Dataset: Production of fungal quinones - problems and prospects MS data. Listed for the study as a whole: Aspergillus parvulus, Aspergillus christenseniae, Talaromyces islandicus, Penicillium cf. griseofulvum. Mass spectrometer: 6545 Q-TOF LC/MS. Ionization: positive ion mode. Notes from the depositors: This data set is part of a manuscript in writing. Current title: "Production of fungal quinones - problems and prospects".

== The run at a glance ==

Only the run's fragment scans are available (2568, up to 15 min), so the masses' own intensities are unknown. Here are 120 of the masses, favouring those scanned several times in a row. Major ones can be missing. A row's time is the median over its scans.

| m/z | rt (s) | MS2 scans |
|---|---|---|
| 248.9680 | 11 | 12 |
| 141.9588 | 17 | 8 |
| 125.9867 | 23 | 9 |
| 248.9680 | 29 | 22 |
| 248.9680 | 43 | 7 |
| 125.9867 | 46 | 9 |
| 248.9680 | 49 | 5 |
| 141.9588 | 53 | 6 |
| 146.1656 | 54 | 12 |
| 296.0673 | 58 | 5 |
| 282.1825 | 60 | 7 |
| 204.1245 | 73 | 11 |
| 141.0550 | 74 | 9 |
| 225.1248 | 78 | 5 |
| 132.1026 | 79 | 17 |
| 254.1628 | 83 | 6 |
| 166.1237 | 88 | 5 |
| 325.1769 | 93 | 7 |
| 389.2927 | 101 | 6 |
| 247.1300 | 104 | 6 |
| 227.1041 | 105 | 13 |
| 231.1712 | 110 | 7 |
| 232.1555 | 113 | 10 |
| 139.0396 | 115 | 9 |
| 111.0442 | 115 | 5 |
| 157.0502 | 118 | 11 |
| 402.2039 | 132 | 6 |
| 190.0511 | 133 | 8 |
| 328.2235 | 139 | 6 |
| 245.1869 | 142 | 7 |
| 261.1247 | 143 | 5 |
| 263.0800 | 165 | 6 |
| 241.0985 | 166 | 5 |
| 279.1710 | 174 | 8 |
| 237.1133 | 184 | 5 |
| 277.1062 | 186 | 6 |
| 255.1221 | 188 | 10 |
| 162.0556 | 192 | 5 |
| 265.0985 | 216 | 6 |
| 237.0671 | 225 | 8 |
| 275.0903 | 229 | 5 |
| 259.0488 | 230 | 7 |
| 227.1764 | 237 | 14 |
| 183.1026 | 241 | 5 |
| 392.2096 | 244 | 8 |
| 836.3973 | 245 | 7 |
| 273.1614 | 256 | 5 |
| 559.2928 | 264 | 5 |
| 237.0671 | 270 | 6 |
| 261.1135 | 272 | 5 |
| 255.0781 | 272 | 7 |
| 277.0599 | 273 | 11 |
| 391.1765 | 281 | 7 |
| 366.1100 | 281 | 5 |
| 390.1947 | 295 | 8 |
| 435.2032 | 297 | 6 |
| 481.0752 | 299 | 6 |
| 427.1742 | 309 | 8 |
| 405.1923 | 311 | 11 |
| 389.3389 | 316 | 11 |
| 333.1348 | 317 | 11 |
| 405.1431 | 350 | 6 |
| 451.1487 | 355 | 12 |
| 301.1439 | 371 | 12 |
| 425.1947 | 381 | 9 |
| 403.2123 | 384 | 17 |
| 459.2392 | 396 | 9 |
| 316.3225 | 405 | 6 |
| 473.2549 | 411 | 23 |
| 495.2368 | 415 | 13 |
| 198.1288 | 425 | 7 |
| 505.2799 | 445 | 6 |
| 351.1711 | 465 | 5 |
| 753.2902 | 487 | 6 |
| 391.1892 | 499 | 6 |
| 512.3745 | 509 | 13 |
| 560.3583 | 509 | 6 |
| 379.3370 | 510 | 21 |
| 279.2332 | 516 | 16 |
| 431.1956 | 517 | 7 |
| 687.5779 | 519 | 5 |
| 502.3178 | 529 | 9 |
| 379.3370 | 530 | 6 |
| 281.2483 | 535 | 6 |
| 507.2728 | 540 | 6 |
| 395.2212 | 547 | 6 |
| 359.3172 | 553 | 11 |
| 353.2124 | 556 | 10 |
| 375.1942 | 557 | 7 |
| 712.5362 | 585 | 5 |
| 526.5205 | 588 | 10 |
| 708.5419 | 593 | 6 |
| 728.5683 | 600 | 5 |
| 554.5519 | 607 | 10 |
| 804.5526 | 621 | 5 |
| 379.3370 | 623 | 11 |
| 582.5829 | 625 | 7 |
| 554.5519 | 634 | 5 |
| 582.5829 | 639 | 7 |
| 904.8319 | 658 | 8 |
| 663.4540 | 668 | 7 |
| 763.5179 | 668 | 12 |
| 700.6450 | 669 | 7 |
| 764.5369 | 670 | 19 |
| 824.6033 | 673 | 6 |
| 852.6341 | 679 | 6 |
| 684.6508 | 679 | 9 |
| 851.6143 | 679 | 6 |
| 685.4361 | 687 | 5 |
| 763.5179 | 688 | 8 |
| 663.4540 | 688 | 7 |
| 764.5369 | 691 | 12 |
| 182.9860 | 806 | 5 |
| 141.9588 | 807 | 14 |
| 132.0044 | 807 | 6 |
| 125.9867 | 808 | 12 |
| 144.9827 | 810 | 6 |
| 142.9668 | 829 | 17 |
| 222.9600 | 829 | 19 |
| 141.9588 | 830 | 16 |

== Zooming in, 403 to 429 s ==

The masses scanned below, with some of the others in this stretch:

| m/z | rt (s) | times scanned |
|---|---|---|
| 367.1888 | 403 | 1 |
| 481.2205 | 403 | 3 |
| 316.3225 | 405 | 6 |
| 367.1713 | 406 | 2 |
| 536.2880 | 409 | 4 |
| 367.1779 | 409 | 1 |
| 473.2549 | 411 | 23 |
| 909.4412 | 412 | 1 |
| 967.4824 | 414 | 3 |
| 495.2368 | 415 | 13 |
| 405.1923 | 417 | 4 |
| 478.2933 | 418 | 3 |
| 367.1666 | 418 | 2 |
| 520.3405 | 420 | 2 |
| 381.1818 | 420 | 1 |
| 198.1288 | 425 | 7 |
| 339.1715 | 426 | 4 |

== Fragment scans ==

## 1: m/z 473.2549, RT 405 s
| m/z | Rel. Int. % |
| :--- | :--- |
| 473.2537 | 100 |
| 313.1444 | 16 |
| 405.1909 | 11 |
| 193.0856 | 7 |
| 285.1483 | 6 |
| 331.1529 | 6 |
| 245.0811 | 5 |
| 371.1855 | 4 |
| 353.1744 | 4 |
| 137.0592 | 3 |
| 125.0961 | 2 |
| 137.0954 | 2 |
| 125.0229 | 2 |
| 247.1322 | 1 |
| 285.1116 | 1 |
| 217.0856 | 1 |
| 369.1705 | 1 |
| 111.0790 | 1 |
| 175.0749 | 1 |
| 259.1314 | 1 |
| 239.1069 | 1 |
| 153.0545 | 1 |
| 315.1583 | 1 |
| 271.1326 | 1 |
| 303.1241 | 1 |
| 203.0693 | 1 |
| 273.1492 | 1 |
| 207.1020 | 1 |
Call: C27H37O7+; most likely C27H36O7 as [M+H]+. No structure assigned. Estimated probability 0.79.
Annotated peaks: 473.2537 precursor; 405.1909 C22H29O7+ loss of C5H8; 371.1855 C22H27O5+ loss of C5H10O2; 369.1705 C22H25O5+ loss of C5H12O2; 353.1744 C22H25O4+ loss of C5H12O3; 331.1529 C19H23O5+ loss of C8H14O2; 315.1583 C19H23O4+ loss of C8H14O3; 313.1444 C19H21O4+ loss of C8H16O3; 285.1483 C18H21O3+ loss of C9H16O4; 285.1116 C17H17O4+ loss of C10H20O3; 273.1492 C17H21O3+; 271.1326 C17H19O3+; 259.1314 C16H19O3+; 247.1322 C15H19O3+; 245.0811 C14H13O4+; 239.1069 C16H15O2+; 217.0856 C13H13O3+; 207.1020 C12H15O3+; 203.0693 C12H11O3+; 193.0856 C11H13O3+; 175.0749 C11H11O2+; 153.0545 C8H9O3+; 137.0954 C9H13O+; 137.0592 C8H9O2+; 125.0961 C8H13O+; 125.0229 C6H5O3+; 111.0790 C7H11O+
Possible structures for C27H36O7 [M+H]+ (probability): Avertoxin D, CCC1OC2OC(C=CC=CC=Cc3oc(=O)c4c(c3C)OC(C)C4(C)C)C(O)C2(C)C1(C)O: 39%; Avertoxin A, CCC1OC2OC(C=CC=CC=Cc3oc(=O)cc(OCC=C(C)C)c3C)C(O)C2(C)C1(C)O: 5%; other: 56%

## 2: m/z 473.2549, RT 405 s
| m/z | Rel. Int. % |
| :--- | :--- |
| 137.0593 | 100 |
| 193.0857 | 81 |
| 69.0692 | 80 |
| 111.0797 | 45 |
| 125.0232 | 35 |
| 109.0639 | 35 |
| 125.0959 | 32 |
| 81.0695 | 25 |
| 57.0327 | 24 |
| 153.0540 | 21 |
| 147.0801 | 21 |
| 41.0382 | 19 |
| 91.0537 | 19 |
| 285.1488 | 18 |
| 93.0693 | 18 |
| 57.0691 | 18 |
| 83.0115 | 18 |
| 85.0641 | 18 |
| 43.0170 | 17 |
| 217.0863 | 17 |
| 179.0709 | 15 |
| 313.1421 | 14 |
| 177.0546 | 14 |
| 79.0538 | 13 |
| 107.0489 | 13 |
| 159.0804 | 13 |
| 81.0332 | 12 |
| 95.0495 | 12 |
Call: C27H37O7+; most likely C27H36O7 as [M+H]+. No structure assigned. Estimated probability 0.84.
Annotated peaks: 313.1421 C19H21O4+ loss of C8H16O3; 285.1488 C18H21O3+ loss of C9H16O4; 217.0863 C13H13O3+; 193.0857 C11H13O3+; 179.0709 C10H11O3+; 177.0546 C10H9O3+; 159.0804 C11H11O+; 153.0540 C8H9O3+; 147.0801 C10H11O+; 137.0593 C8H9O2+; 125.0959 C8H13O+; 125.0232 C6H5O3+; 111.0797 C7H11O+; 109.0639 C7H9O+; 107.0489 C7H7O+; 95.0495 C6H7O+; 93.0693 C7H9+; 91.0537 C7H7+; 85.0641 C5H9O+; 83.0115 C4H3O2+; 81.0695 C6H9+; 81.0332 C5H5O+; 79.0538 C6H7+; 69.0692 C5H9+; 57.0691 C4H9+; 57.0327 C3H5O+; 43.0170 C2H3O+; 41.0382 C3H5+

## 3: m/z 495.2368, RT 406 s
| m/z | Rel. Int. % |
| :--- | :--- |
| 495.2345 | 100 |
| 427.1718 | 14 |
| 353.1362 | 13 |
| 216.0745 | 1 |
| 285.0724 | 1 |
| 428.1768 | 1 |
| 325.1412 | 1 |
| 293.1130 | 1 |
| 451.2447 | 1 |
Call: Elutes with scan 1, and together they fit one molecule, C27H36O7, as [M+H]+ there and [M+Na]+ here. The ion is then C27H36NaO7+.
Annotated peaks: 495.2345 precursor; 451.2447 C26H36NaO5+ loss of CO2; 427.1718 C22H28NaO7+ loss of C5H8; 293.1130 C17H18NaO3+; 285.0724 C14H14NaO5+; 216.0745 C11H13NaO3+•
Possible structures for C27H36O7 [M+Na]+ (probability): Avertoxin A, CCC1OC2OC(C=CC=CC=Cc3oc(=O)cc(OCC=C(C)C)c3C)C(O)C2(C)C1(C)O: 45%; Avertoxin D, CCC1OC2OC(C=CC=CC=Cc3oc(=O)c4c(c3C)OC(C)C4(C)C)C(O)C2(C)C1(C)O: 8%; 9-Methoxystrobilurin K, C=CC(C)(C)OC1COc2ccc(C=CC(OC)=C(C)C(=COC)C(=O)OC)cc2OC1(C)C: 7%; C=CC(C)(C)Oc1ccc(C=CC(OC)=C(C)C(=COC)C(=O)OC)cc1OCC1OC1(C)C: 5%; other: 35%

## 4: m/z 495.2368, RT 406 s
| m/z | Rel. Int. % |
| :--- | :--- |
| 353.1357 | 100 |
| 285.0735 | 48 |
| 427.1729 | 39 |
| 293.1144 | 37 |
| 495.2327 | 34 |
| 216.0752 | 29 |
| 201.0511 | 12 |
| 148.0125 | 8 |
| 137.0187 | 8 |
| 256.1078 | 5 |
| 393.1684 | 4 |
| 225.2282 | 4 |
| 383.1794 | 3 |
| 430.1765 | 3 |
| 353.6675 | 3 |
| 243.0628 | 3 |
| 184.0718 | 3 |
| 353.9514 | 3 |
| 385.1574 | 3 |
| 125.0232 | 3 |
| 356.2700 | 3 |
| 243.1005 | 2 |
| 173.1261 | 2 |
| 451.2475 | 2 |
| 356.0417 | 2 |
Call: Comes out with scan 1, and together they fit one molecule, C27H36O7, as [M+H]+ there and [M+Na]+ here. That would make the ion C27H36NaO7+.
Annotated peaks: 495.2327 precursor; 216.0752 C11H13NaO3+•; 201.0511 C10H10NaO3+
Possible structures for C27H36O7 [M+Na]+ (probability): Avertoxin A, CCC1OC2OC(C=CC=CC=Cc3oc(=O)cc(OCC=C(C)C)c3C)C(O)C2(C)C1(C)O: 45%; Avertoxin D, CCC1OC2OC(C=CC=CC=Cc3oc(=O)c4c(c3C)OC(C)C4(C)C)C(O)C2(C)C1(C)O: 8%; 9-Methoxystrobilurin K, C=CC(C)(C)OC1COc2ccc(C=CC(OC)=C(C)C(=COC)C(=O)OC)cc2OC1(C)C: 7%; C=CC(C)(C)Oc1ccc(C=CC(OC)=C(C)C(=COC)C(=O)OC)cc1OCC1OC1(C)C: 5%; other: 35%

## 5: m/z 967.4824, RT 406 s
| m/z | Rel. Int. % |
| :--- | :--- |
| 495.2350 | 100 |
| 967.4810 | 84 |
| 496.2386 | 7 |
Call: Comes out with scan 1, and the two masses fit one molecule, C27H36O7, as [M+H]+ there and [2M+Na]+ here. So this ion is probably C54H72NaO14+.

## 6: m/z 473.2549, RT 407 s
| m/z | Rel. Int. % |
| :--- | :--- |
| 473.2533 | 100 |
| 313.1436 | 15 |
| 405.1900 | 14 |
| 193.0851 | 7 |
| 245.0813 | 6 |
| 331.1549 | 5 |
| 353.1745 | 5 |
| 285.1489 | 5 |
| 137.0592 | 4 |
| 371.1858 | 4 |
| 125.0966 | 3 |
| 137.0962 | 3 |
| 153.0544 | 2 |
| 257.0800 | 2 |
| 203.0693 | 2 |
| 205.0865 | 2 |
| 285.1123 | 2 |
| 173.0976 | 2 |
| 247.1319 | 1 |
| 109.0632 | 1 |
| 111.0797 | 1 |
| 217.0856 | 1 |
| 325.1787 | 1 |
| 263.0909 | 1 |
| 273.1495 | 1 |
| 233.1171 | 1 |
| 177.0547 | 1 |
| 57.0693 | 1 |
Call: C27H37O7+; most likely C27H36O7 as [M+H]+. No structure assigned. Estimated probability 0.77.
Annotated peaks: 473.2533 precursor; 405.1900 C22H29O7+ loss of C5H8; 371.1858 C22H27O5+ loss of C5H10O2; 353.1745 C22H25O4+ loss of C5H12O3; 331.1549 C19H23O5+ loss of C8H14O2; 325.1787 C21H25O3+ loss of C6H12O4; 313.1436 C19H21O4+ loss of C8H16O3; 285.1489 C18H21O3+ loss of C9H16O4; 285.1123 C17H17O4+ loss of C10H20O3; 273.1495 C17H21O3+; 263.0909 C14H15O5+; 257.0800 C15H13O4+; 247.1319 C15H19O3+; 245.0813 C14H13O4+; 233.1171 C14H17O3+; 217.0856 C13H13O3+; 205.0865 C12H13O3+; 203.0693 C12H11O3+; 193.0851 C11H13O3+; 177.0547 C10H9O3+; 153.0544 C8H9O3+; 137.0962 C9H13O+; 137.0592 C8H9O2+; 125.0966 C8H13O+; 111.0797 C7H11O+; 57.0693 C4H9+
Possible structures for C27H36O7 [M+H]+ (probability): Avertoxin D, CCC1OC2OC(C=CC=CC=Cc3oc(=O)c4c(c3C)OC(C)C4(C)C)C(O)C2(C)C1(C)O: 39%; Avertoxin A, CCC1OC2OC(C=CC=CC=Cc3oc(=O)cc(OCC=C(C)C)c3C)C(O)C2(C)C1(C)O: 5%; other: 56%

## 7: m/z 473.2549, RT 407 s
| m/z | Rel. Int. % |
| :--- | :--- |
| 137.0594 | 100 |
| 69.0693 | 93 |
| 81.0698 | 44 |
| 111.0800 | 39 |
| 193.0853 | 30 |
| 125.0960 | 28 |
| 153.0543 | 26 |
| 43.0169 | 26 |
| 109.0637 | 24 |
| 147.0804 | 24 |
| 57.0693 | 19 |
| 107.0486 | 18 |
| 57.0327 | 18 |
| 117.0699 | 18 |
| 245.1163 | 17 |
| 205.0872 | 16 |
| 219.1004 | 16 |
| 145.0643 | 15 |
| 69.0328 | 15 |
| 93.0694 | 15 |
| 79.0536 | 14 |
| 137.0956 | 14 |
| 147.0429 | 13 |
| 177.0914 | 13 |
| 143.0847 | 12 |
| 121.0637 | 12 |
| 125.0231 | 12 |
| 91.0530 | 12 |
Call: C27H37O7+; most likely C27H36O7 as [M+H]+. No structure assigned. Estimated probability 0.83.
Annotated peaks: 245.1163 C15H17O3+; 219.1004 C13H15O3+; 193.0853 C11H13O3+; 177.0914 C11H13O2+; 153.0543 C8H9O3+; 147.0804 C10H11O+; 147.0429 C9H7O2+; 145.0643 C10H9O+; 143.0847 C11H11+; 137.0956 C9H13O+; 137.0594 C8H9O2+; 125.0960 C8H13O+; 125.0231 C6H5O3+; 121.0637 C8H9O+; 117.0699 C9H9+; 111.0800 C7H11O+; 109.0637 C7H9O+; 107.0486 C7H7O+; 93.0694 C7H9+; 91.0530 C7H7+; 81.0698 C6H9+; 79.0536 C6H7+; 69.0693 C5H9+; 69.0328 C4H5O+; 57.0693 C4H9+; 57.0327 C3H5O+; 43.0169 C2H3O+

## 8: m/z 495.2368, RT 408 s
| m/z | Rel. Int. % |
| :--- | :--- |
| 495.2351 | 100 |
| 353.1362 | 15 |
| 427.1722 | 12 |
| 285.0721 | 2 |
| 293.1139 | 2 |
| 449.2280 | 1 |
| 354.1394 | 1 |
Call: Appears at about the same time as scan 1, and the two masses fit one molecule, C27H36O7, as [M+H]+ there and [M+Na]+ here. That would make the ion C27H36NaO7+.
Annotated peaks: 495.2351 precursor; 427.1722 C22H28NaO7+ loss of C5H8; 293.1139 C17H18NaO3+; 285.0721 C14H14NaO5+
Possible structures for C27H36O7 [M+Na]+ (probability): Avertoxin A, CCC1OC2OC(C=CC=CC=Cc3oc(=O)cc(OCC=C(C)C)c3C)C(O)C2(C)C1(C)O: 45%; Avertoxin D, CCC1OC2OC(C=CC=CC=Cc3oc(=O)c4c(c3C)OC(C)C4(C)C)C(O)C2(C)C1(C)O: 8%; 9-Methoxystrobilurin K, C=CC(C)(C)OC1COc2ccc(C=CC(OC)=C(C)C(=COC)C(=O)OC)cc2OC1(C)C: 7%; C=CC(C)(C)Oc1ccc(C=CC(OC)=C(C)C(=COC)C(=O)OC)cc1OCC1OC1(C)C: 5%; other: 35%

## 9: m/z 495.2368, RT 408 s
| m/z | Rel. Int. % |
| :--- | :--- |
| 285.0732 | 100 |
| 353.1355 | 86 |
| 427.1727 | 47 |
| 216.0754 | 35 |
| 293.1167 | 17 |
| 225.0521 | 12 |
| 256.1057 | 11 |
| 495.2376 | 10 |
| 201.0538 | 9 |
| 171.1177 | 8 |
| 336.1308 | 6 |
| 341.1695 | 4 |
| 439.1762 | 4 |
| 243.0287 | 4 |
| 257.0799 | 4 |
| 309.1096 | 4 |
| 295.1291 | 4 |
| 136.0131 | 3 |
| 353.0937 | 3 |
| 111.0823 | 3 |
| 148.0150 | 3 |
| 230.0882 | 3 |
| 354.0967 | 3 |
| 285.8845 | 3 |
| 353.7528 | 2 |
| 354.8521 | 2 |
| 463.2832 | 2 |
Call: Elutes with scan 1, and the two masses fit one molecule, C27H36O7, as [M+H]+ there and [M+Na]+ here. The ion is then C27H36NaO7+.
Annotated peaks: 495.2376 precursor; 341.1695 C19H26NaO4+ loss of C8H10O3; 293.1167 C19H17O3+; 256.1057 C14H17NaO3+•; 243.0287 C13H7O5+; 225.0521 C12H10NaO3+; 216.0754 C11H13NaO3+•; 201.0538 C12H9O3+
Possible structures for C27H36O7 [M+Na]+ (probability): Avertoxin A, CCC1OC2OC(C=CC=CC=Cc3oc(=O)cc(OCC=C(C)C)c3C)C(O)C2(C)C1(C)O: 45%; Avertoxin D, CCC1OC2OC(C=CC=CC=Cc3oc(=O)c4c(c3C)OC(C)C4(C)C)C(O)C2(C)C1(C)O: 8%; 9-Methoxystrobilurin K, C=CC(C)(C)OC1COc2ccc(C=CC(OC)=C(C)C(=COC)C(=O)OC)cc2OC1(C)C: 7%; C=CC(C)(C)Oc1ccc(C=CC(OC)=C(C)C(=COC)C(=O)OC)cc1OCC1OC1(C)C: 5%; other: 35%

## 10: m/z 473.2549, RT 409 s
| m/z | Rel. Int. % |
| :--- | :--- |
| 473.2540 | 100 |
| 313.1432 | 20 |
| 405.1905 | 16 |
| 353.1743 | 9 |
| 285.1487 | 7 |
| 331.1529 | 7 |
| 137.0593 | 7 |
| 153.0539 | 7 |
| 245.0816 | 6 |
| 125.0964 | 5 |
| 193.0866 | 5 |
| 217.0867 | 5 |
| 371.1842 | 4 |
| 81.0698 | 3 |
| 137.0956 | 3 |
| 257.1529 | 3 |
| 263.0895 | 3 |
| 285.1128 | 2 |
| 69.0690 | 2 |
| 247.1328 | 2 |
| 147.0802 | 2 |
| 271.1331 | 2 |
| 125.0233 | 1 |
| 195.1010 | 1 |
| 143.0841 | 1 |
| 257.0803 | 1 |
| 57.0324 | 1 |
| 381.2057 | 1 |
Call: C27H37O7+; most likely C27H36O7 as [M+H]+. No structure assigned. Estimated probability 0.78.
Annotated peaks: 473.2540 precursor; 405.1905 C22H29O7+ loss of C5H8; 381.2057 C24H29O4+ loss of C3H8O3; 371.1842 C22H27O5+ loss of C5H10O2; 353.1743 C22H25O4+ loss of C5H12O3; 331.1529 C19H23O5+ loss of C8H14O2; 313.1432 C19H21O4+ loss of C8H16O3; 285.1487 C18H21O3+ loss of C9H16O4; 285.1128 C17H17O4+ loss of C10H20O3; 271.1331 C17H19O3+; 263.0895 C14H15O5+; 257.1529 C17H21O2+; 257.0803 C15H13O4+; 247.1328 C15H19O3+; 245.0816 C14H13O4+; 217.0867 C13H13O3+; 195.1010 C11H15O3+; 193.0866 C11H13O3+; 153.0539 C8H9O3+; 147.0802 C10H11O+; 143.0841 C11H11+; 137.0956 C9H13O+; 137.0593 C8H9O2+; 125.0964 C8H13O+; 125.0233 C6H5O3+; 81.0698 C6H9+; 69.0690 C5H9+; 57.0324 C3H5O+
Possible structures for C27H36O7 [M+H]+ (probability): Avertoxin D, CCC1OC2OC(C=CC=CC=Cc3oc(=O)c4c(c3C)OC(C)C4(C)C)C(O)C2(C)C1(C)O: 39%; Avertoxin A, CCC1OC2OC(C=CC=CC=Cc3oc(=O)cc(OCC=C(C)C)c3C)C(O)C2(C)C1(C)O: 5%; other: 56%

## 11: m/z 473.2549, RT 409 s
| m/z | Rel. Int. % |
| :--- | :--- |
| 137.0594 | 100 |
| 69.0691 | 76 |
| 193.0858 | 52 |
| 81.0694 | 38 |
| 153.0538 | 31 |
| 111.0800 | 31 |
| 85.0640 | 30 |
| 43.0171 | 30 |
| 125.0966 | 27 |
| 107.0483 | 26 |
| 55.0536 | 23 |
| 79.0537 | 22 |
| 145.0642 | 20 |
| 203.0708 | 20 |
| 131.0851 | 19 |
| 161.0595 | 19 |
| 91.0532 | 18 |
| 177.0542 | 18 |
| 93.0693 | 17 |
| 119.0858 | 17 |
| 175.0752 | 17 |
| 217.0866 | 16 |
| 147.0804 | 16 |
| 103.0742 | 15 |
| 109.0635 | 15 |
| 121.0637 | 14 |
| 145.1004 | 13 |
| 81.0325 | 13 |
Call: C27H37O7+; most likely C27H36O7 as [M+H]+. No structure assigned. Estimated probability 0.82.
Annotated peaks: 217.0866 C13H13O3+; 203.0708 C12H11O3+; 193.0858 C11H13O3+; 177.0542 C10H9O3+; 175.0752 C11H11O2+; 161.0595 C10H9O2+; 153.0538 C8H9O3+; 147.0804 C10H11O+; 145.1004 C11H13+; 145.0642 C10H9O+; 137.0594 C8H9O2+; 131.0851 C10H11+; 125.0966 C8H13O+; 121.0637 C8H9O+; 119.0858 C9H11+; 111.0800 C7H11O+; 109.0635 C7H9O+; 107.0483 C7H7O+; 103.0742 C5H11O2+; 93.0693 C7H9+; 91.0532 C7H7+; 85.0640 C5H9O+; 81.0694 C6H9+; 81.0325 C5H5O+; 79.0537 C6H7+; 69.0691 C5H9+; 55.0536 C4H7+; 43.0171 C2H3O+

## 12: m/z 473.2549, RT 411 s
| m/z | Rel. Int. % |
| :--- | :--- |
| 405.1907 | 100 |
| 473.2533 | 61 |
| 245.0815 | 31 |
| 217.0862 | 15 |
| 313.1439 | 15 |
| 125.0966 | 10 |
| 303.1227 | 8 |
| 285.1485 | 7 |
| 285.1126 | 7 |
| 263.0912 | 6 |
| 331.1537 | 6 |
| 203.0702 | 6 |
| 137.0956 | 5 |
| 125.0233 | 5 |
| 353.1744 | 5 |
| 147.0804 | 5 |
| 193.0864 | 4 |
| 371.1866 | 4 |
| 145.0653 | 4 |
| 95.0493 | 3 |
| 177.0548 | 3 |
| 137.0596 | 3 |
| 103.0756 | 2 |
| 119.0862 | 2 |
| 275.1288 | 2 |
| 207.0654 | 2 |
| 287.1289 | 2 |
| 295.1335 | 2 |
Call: [M+H]+ of C27H36O7; best candidate, uncertain: Avertoxin A, CCC1OC2OC(C=CC=CC=Cc3oc(=O)cc(OCC=C(C)C)c3C)C(O)C2(C)C1(C)O. Estimated probability 0.69.
Annotated peaks: 473.2533 precursor; 405.1907 C22H29O7+ loss of C5H8; 353.1744 C22H25O4+ loss of C5H12O3; 331.1537 C19H23O5+ loss of C8H14O2; 313.1439 C19H21O4+ loss of C8H16O3; 303.1227 C17H19O5+ loss of C10H18O2; 285.1485 C18H21O3+ loss of C9H16O4; 285.1126 C17H17O4+ loss of C10H20O3; 263.0912 C14H15O5+; 245.0815 C14H13O4+; 217.0862 C13H13O3+; 203.0702 C12H11O3+; 193.0864 C11H13O3+; 147.0804 C10H11O+; 137.0956 C9H13O+; 125.0966 C8H13O+; 125.0233 C6H5O3+
Possible structures for C27H36O7 [M+H]+ (probability): Avertoxin A, CCC1OC2OC(C=CC=CC=Cc3oc(=O)cc(OCC=C(C)C)c3C)C(O)C2(C)C1(C)O: 69%; other: 31%

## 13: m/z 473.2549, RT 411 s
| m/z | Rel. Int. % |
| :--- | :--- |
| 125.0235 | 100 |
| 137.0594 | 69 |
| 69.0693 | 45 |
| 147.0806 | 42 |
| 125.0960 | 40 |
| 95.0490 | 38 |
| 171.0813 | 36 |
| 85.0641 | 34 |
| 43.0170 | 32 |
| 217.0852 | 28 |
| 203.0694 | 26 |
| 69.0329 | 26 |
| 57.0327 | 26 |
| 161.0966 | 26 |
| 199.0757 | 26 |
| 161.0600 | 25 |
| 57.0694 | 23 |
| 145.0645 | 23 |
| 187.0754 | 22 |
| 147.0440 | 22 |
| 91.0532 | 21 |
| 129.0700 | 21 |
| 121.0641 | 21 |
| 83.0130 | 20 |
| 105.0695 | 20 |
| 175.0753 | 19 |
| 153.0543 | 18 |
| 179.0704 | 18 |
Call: Ion formula C27H37O7+; adduct and structure open. Estimated probability 0.92.
Annotated peaks: 217.0852 C13H13O3+; 203.0694 C12H11O3+; 199.0757 C13H11O2+; 187.0754 C12H11O2+; 179.0704 C10H11O3+; 175.0753 C11H11O2+; 161.0966 C11H13O+; 161.0600 C10H9O2+; 153.0543 C8H9O3+; 147.0806 C10H11O+; 147.0440 C9H7O2+; 145.0645 C10H9O+; 137.0594 C8H9O2+; 129.0700 C10H9+; 125.0960 C8H13O+; 125.0235 C6H5O3+; 121.0641 C8H9O+; 105.0695 C8H9+; 95.0490 C6H7O+; 91.0532 C7H7+; 85.0641 C5H9O+; 83.0130 C4H3O2+; 69.0693 C5H9+; 69.0329 C4H5O+; 57.0694 C4H9+; 57.0327 C3H5O+; 43.0170 C2H3O+

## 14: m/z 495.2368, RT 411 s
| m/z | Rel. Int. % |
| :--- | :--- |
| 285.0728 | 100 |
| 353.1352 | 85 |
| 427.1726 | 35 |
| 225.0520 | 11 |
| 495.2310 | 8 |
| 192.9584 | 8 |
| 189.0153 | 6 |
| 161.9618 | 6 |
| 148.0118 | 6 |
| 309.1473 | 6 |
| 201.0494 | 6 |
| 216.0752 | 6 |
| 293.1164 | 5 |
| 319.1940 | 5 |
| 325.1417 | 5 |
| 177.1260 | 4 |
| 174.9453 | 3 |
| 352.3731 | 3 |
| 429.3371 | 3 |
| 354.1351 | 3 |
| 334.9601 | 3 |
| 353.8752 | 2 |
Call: Comes out with scan 12, and the two masses fit one molecule, C27H36O7, as [M+H]+ there and [M+Na]+ here. That would make the ion C27H36NaO7+.
Annotated peaks: 495.2310 precursor; 293.1164 C19H17O3+; 225.0520 C12H10NaO3+; 189.0153 C8H6NaO4+
Possible structures for C27H36O7 [M+Na]+ (probability): Avertoxin A, CCC1OC2OC(C=CC=CC=Cc3oc(=O)cc(OCC=C(C)C)c3C)C(O)C2(C)C1(C)O: 50%; C=CC(C)(C)Oc1ccc(C=CC(OC)=C(C)C(=COC)C(=O)OC)cc1OCC1OC1(C)C: 6%; other: 44%

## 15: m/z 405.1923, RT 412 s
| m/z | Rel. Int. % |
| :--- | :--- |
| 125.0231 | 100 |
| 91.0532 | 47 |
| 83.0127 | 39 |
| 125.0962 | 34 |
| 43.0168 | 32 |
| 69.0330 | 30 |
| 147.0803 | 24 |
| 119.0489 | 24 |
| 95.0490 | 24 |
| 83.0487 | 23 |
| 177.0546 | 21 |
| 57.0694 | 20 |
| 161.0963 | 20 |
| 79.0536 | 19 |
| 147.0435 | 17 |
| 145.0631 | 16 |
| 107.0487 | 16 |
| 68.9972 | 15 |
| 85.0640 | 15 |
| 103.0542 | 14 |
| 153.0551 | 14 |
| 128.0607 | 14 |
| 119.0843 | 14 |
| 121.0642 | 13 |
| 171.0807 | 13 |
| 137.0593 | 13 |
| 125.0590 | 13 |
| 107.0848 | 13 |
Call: Ion formula C22H29O7+; adduct and structure open. May be an in-source fragment. Estimated probability 0.99.
Annotated peaks: 177.0546 C10H9O3+; 171.0807 C12H11O+; 161.0963 C11H13O+; 153.0551 C8H9O3+; 147.0803 C10H11O+; 147.0435 C9H7O2+; 145.0631 C10H9O+; 137.0593 C8H9O2+; 128.0607 C10H8+•; 125.0962 C8H13O+; 125.0590 C7H9O2+; 125.0231 C6H5O3+; 121.0642 C8H9O+; 119.0843 C9H11+; 119.0489 C8H7O+; 107.0848 C8H11+; 107.0487 C7H7O+; 103.0542 C8H7+; 95.0490 C6H7O+; 91.0532 C7H7+; 85.0640 C5H9O+; 83.0487 C5H7O+; 83.0127 C4H3O2+; 79.0536 C6H7+; 69.0330 C4H5O+; 68.9972 C3HO2+; 57.0694 C4H9+; 43.0168 C2H3O+

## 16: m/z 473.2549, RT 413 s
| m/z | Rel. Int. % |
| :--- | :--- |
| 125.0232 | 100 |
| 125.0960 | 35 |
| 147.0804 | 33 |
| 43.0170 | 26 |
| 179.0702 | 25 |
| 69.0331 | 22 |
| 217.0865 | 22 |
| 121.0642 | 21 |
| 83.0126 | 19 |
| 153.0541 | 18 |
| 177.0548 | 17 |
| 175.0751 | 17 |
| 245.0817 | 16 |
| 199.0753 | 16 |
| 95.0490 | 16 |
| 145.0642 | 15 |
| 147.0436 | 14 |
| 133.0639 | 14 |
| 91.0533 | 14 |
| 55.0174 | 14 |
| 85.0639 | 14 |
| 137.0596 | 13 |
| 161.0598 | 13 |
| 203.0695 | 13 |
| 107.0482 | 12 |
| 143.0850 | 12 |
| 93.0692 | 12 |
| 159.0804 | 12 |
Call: [M+H]+ of C27H36O7; a weak lead is Avertoxin A, CCC1OC2OC(C=CC=CC=Cc3oc(=O)cc(OCC=C(C)C)c3C)C(O)C2(C)C1(C)O or something close to it. Estimated probability 0.51.
Annotated peaks: 245.0817 C14H13O4+; 217.0865 C13H13O3+; 203.0695 C12H11O3+; 199.0753 C13H11O2+; 179.0702 C10H11O3+; 177.0548 C10H9O3+; 175.0751 C11H11O2+; 161.0598 C10H9O2+; 159.0804 C11H11O+; 153.0541 C8H9O3+; 147.0804 C10H11O+; 147.0436 C9H7O2+; 145.0642 C10H9O+; 143.0850 C11H11+; 137.0596 C8H9O2+; 133.0639 C9H9O+; 125.0960 C8H13O+; 125.0232 C6H5O3+; 121.0642 C8H9O+; 107.0482 C7H7O+; 95.0490 C6H7O+; 93.0692 C7H9+; 91.0533 C7H7+; 85.0639 C5H9O+; 83.0126 C4H3O2+; 69.0331 C4H5O+; 55.0174 C3H3O+; 43.0170 C2H3O+
Possible structures for C27H36O7 [M+H]+ (probability): Avertoxin A, CCC1OC2OC(C=CC=CC=Cc3oc(=O)cc(OCC=C(C)C)c3C)C(O)C2(C)C1(C)O: 33%; other: 67%

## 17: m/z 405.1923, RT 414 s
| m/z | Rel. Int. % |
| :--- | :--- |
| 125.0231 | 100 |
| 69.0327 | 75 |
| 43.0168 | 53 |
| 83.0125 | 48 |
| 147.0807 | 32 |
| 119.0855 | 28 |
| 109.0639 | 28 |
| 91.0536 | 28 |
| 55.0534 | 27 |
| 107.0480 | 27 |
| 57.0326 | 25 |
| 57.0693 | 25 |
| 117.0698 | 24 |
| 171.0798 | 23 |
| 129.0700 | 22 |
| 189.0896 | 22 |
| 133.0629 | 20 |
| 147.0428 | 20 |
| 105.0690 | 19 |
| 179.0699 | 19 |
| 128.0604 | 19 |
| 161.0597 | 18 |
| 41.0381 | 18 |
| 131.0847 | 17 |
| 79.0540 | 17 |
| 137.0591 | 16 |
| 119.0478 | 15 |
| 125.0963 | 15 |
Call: Ion formula C22H29O7+; adduct and structure open. May be an in-source fragment. Estimated probability 0.99.
Annotated peaks: 189.0896 C12H13O2+; 179.0699 C10H11O3+; 171.0798 C12H11O+; 161.0597 C10H9O2+; 147.0807 C10H11O+; 147.0428 C9H7O2+; 137.0591 C8H9O2+; 131.0847 C10H11+; 129.0700 C10H9+; 125.0963 C8H13O+; 125.0231 C6H5O3+; 119.0855 C9H11+; 119.0478 C8H7O+; 117.0698 C9H9+; 109.0639 C7H9O+; 107.0480 C7H7O+; 105.0690 C8H9+; 91.0536 C7H7+; 83.0125 C4H3O2+; 79.0540 C6H7+; 69.0327 C4H5O+; 57.0693 C4H9+; 57.0326 C3H5O+; 55.0534 C4H7+; 43.0168 C2H3O+; 41.0381 C3H5+

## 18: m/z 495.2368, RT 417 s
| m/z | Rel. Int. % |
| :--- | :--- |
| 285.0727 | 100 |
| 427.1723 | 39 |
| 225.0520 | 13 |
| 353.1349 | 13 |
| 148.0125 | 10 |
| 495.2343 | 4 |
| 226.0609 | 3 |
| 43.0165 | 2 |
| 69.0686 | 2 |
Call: Elutes with scan 12, and together they fit one molecule, C27H36O7, as [M+H]+ there and [M+Na]+ here. That would make the ion C27H36NaO7+.
Annotated peaks: 495.2343 precursor; 427.1723 C22H28NaO7+ loss of C5H8; 225.0520 C12H10NaO3+
Possible structures for C27H36O7 [M+Na]+ (probability): Avertoxin A, CCC1OC2OC(C=CC=CC=Cc3oc(=O)cc(OCC=C(C)C)c3C)C(O)C2(C)C1(C)O: 50%; C=CC(C)(C)Oc1ccc(C=CC(OC)=C(C)C(=COC)C(=O)OC)cc1OCC1OC1(C)C: 6%; other: 44%

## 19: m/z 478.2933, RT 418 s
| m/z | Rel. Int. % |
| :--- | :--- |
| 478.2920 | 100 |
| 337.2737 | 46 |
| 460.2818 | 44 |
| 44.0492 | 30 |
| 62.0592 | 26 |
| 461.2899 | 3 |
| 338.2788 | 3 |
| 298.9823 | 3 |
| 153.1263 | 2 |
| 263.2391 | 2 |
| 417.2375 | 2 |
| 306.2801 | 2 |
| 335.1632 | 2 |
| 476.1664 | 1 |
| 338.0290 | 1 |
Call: lysophosphatidylethanolamine; LPE 18:2; C23H44NO7P; [M+H]+.
Annotated peaks: 478.2920 precursor; 460.2818 C23H43NO6P+ loss of H2O; 417.2375 C21H38O6P+ loss of C2H7NO; 337.2737 C21H37O3+ loss of C2H8NO4P; 306.2801 C20H36NO+ loss of C3H9O6P; 153.1263 C10H17O+; 62.0592 C2H8NO+; 44.0492 C2H6N+

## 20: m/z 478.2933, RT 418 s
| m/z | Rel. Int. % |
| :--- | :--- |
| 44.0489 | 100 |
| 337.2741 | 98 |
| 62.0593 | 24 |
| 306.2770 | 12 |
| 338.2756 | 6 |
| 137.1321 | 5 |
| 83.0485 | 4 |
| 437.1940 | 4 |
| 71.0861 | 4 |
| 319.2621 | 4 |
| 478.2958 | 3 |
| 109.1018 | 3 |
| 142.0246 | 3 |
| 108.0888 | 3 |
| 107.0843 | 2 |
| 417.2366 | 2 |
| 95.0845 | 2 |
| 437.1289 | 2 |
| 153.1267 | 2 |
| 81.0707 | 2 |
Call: [M+H]+ of LPE 18:2, C23H44NO7P (rule-based lipid annotation).
Annotated peaks: 478.2958 precursor; 337.2741 C21H37O3+ loss of C2H8NO4P; 306.2770 C20H36NO+ loss of C3H9O6P; 137.1321 C10H17+; 83.0485 C5H7O+; 62.0593 C2H8NO+; 44.0489 C2H6N+

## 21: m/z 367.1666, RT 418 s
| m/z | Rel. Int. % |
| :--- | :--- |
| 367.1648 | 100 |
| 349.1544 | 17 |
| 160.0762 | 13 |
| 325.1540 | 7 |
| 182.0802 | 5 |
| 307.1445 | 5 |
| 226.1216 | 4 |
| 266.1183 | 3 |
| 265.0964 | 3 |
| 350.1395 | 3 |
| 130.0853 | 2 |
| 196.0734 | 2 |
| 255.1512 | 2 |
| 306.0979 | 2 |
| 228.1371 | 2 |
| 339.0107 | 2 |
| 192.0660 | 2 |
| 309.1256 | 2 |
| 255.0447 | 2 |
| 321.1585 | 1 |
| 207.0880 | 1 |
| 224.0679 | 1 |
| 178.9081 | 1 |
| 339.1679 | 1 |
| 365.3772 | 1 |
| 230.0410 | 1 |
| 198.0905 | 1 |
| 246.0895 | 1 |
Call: C21H23N2O4+; most likely C21H22N2O4 as [M+H]+. No structure assigned. Estimated probability 0.93.
Annotated peaks: 367.1648 precursor; 350.1395 C21H20NO4+ loss of NH3; 349.1544 C21H21N2O3+ loss of H2O; 339.1679 C20H23N2O3+ loss of CO; 325.1540 C19H21N2O3+ loss of C2H2O; 321.1585 C20H21N2O2+ loss of CH2O2; 307.1445 C19H19N2O2+ loss of C2H4O2; 306.0979 C18H14N2O3+•; 266.1183 C17H16NO2+ loss of C4H7NO2; 265.0964 C16H13N2O2+ loss of C5H10O2; 246.0895 C17H12NO+ loss of C4H11NO3; 228.1371 C15H18NO+ loss of C6H5NO3; 226.1216 C15H16NO+ loss of C6H7NO3; 198.0905 C13H12NO+ loss of C8H11NO3; 196.0734 C10H12O4+•; 192.0660 C10H10NO3+ loss of C11H13NO; 182.0802 C9H12NO3+ loss of C12H11NO; 160.0762 C10H10NO+; 130.0853 C6H12NO2+
Possible structures for C21H22N2O4 [M+H]+ (probability): Speradine a, CC(=O)C1=C(O)C2C3C4C(=O)N(C)c5cccc(c54)CC3C(C)(C)N2C1=O: 39%; other: 61%

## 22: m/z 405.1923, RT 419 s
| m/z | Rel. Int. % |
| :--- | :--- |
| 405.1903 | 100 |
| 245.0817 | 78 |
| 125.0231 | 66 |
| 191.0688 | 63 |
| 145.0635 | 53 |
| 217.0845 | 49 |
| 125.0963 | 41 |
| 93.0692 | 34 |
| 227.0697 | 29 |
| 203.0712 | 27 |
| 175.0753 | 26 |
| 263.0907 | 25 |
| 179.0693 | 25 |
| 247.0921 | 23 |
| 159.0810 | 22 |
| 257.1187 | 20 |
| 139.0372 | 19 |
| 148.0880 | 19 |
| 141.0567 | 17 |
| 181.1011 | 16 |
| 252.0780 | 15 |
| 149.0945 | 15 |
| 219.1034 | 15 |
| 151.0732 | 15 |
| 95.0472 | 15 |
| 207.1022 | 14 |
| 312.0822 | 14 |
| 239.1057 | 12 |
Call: Ion formula C22H29O7+; adduct and structure open. May be an in-source fragment. Estimated probability 0.99.
Annotated peaks: 405.1903 precursor; 263.0907 C14H15O5+ loss of C8H14O2; 245.0817 C14H13O4+ loss of C8H16O3; 239.1057 C16H15O2+ loss of C6H14O5; 227.0697 C14H11O3+ loss of C8H18O4; 217.0845 C13H13O3+ loss of C9H16O4; 207.1022 C12H15O3+ loss of C10H14O4; 191.0688 C11H11O3+; 181.1011 C14H13+; 179.0693 C10H11O3+; 175.0753 C11H11O2+; 159.0810 C11H11O+; 149.0945 C10H13O+; 148.0880 C10H12O+•; 145.0635 C10H9O+; 125.0963 C8H13O+; 125.0231 C6H5O3+; 93.0692 C7H9+

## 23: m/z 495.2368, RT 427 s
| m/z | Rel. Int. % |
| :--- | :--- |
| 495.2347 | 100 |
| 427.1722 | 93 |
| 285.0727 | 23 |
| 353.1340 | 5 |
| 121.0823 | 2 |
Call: This mass peaks at the same time as that of scan 12, and the two masses fit one molecule, C27H36O7, as [M+H]+ there and [M+Na]+ here. The ion is then C27H36NaO7+.
Annotated peaks: 495.2347 precursor; 427.1722 C22H28NaO7+ loss of C5H8; 353.1340 C19H22NaO5+ loss of C8H14O2
Possible structures for C27H36O7 [M+Na]+ (probability): Avertoxin A, CCC1OC2OC(C=CC=CC=Cc3oc(=O)cc(OCC=C(C)C)c3C)C(O)C2(C)C1(C)O: 39%; C=CC(C)(C)Oc1ccc(C=CC(OC)=C(C)C(=COC)C(=O)OC)cc1OCC1OC1(C)C: 9%; 9-Methoxystrobilurin K, C=CC(C)(C)OC1COc2ccc(C=CC(OC)=C(C)C(=COC)C(=O)OC)cc2OC1(C)C: 5%; 9-methoxystrobilurin G, COC=C(C(=O)OC)C(C)=C(C=Cc1ccc2c(c1)OC(C)(C)C(OCC=C(C)C)CO2)OC: 5%; 9-methoxystrobilurin L, C=CC(C)(C)OC(C)(C)C1COc2ccc(C=CC(OC)=C(C)C(=COC)C(=O)OC)cc2O1: 4%; other: 38%

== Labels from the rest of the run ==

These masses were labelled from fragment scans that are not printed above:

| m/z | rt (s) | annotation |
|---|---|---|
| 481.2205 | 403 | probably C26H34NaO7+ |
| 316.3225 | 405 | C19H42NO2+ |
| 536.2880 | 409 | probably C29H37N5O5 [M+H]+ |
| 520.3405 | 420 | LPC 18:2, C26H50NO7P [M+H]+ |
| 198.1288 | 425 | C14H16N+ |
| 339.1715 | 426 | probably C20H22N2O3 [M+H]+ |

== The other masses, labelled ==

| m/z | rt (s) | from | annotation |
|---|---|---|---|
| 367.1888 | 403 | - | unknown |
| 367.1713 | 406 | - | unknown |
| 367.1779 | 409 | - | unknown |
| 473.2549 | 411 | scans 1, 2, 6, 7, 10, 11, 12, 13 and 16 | tentatively Avertoxin A, C27H36O7 [M+H]+ |
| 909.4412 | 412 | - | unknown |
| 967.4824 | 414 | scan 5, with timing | probably [2M+Na]+ of the molecule that gives 473.2549 (tentatively Avertoxin A) |
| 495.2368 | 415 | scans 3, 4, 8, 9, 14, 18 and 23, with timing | probably [M+Na]+ of the molecule that gives 473.2549 (tentatively Avertoxin A) |
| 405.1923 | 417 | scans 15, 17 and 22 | C22H29O7+ |
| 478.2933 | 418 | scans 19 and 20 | LPE 18:2, C23H44NO7P [M+H]+ |
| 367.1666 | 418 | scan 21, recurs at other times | probably C21H22N2O4 [M+H]+ (perhaps background, or a peak's tail) |
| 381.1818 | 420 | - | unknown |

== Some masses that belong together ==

- At 411 s, 3 masses probably come from one molecule, tentatively Avertoxin A (C27H36O7): 473.2549 [M+H]+, 495.2368 [M+Na]+ and 967.4824 [2M+Na]+.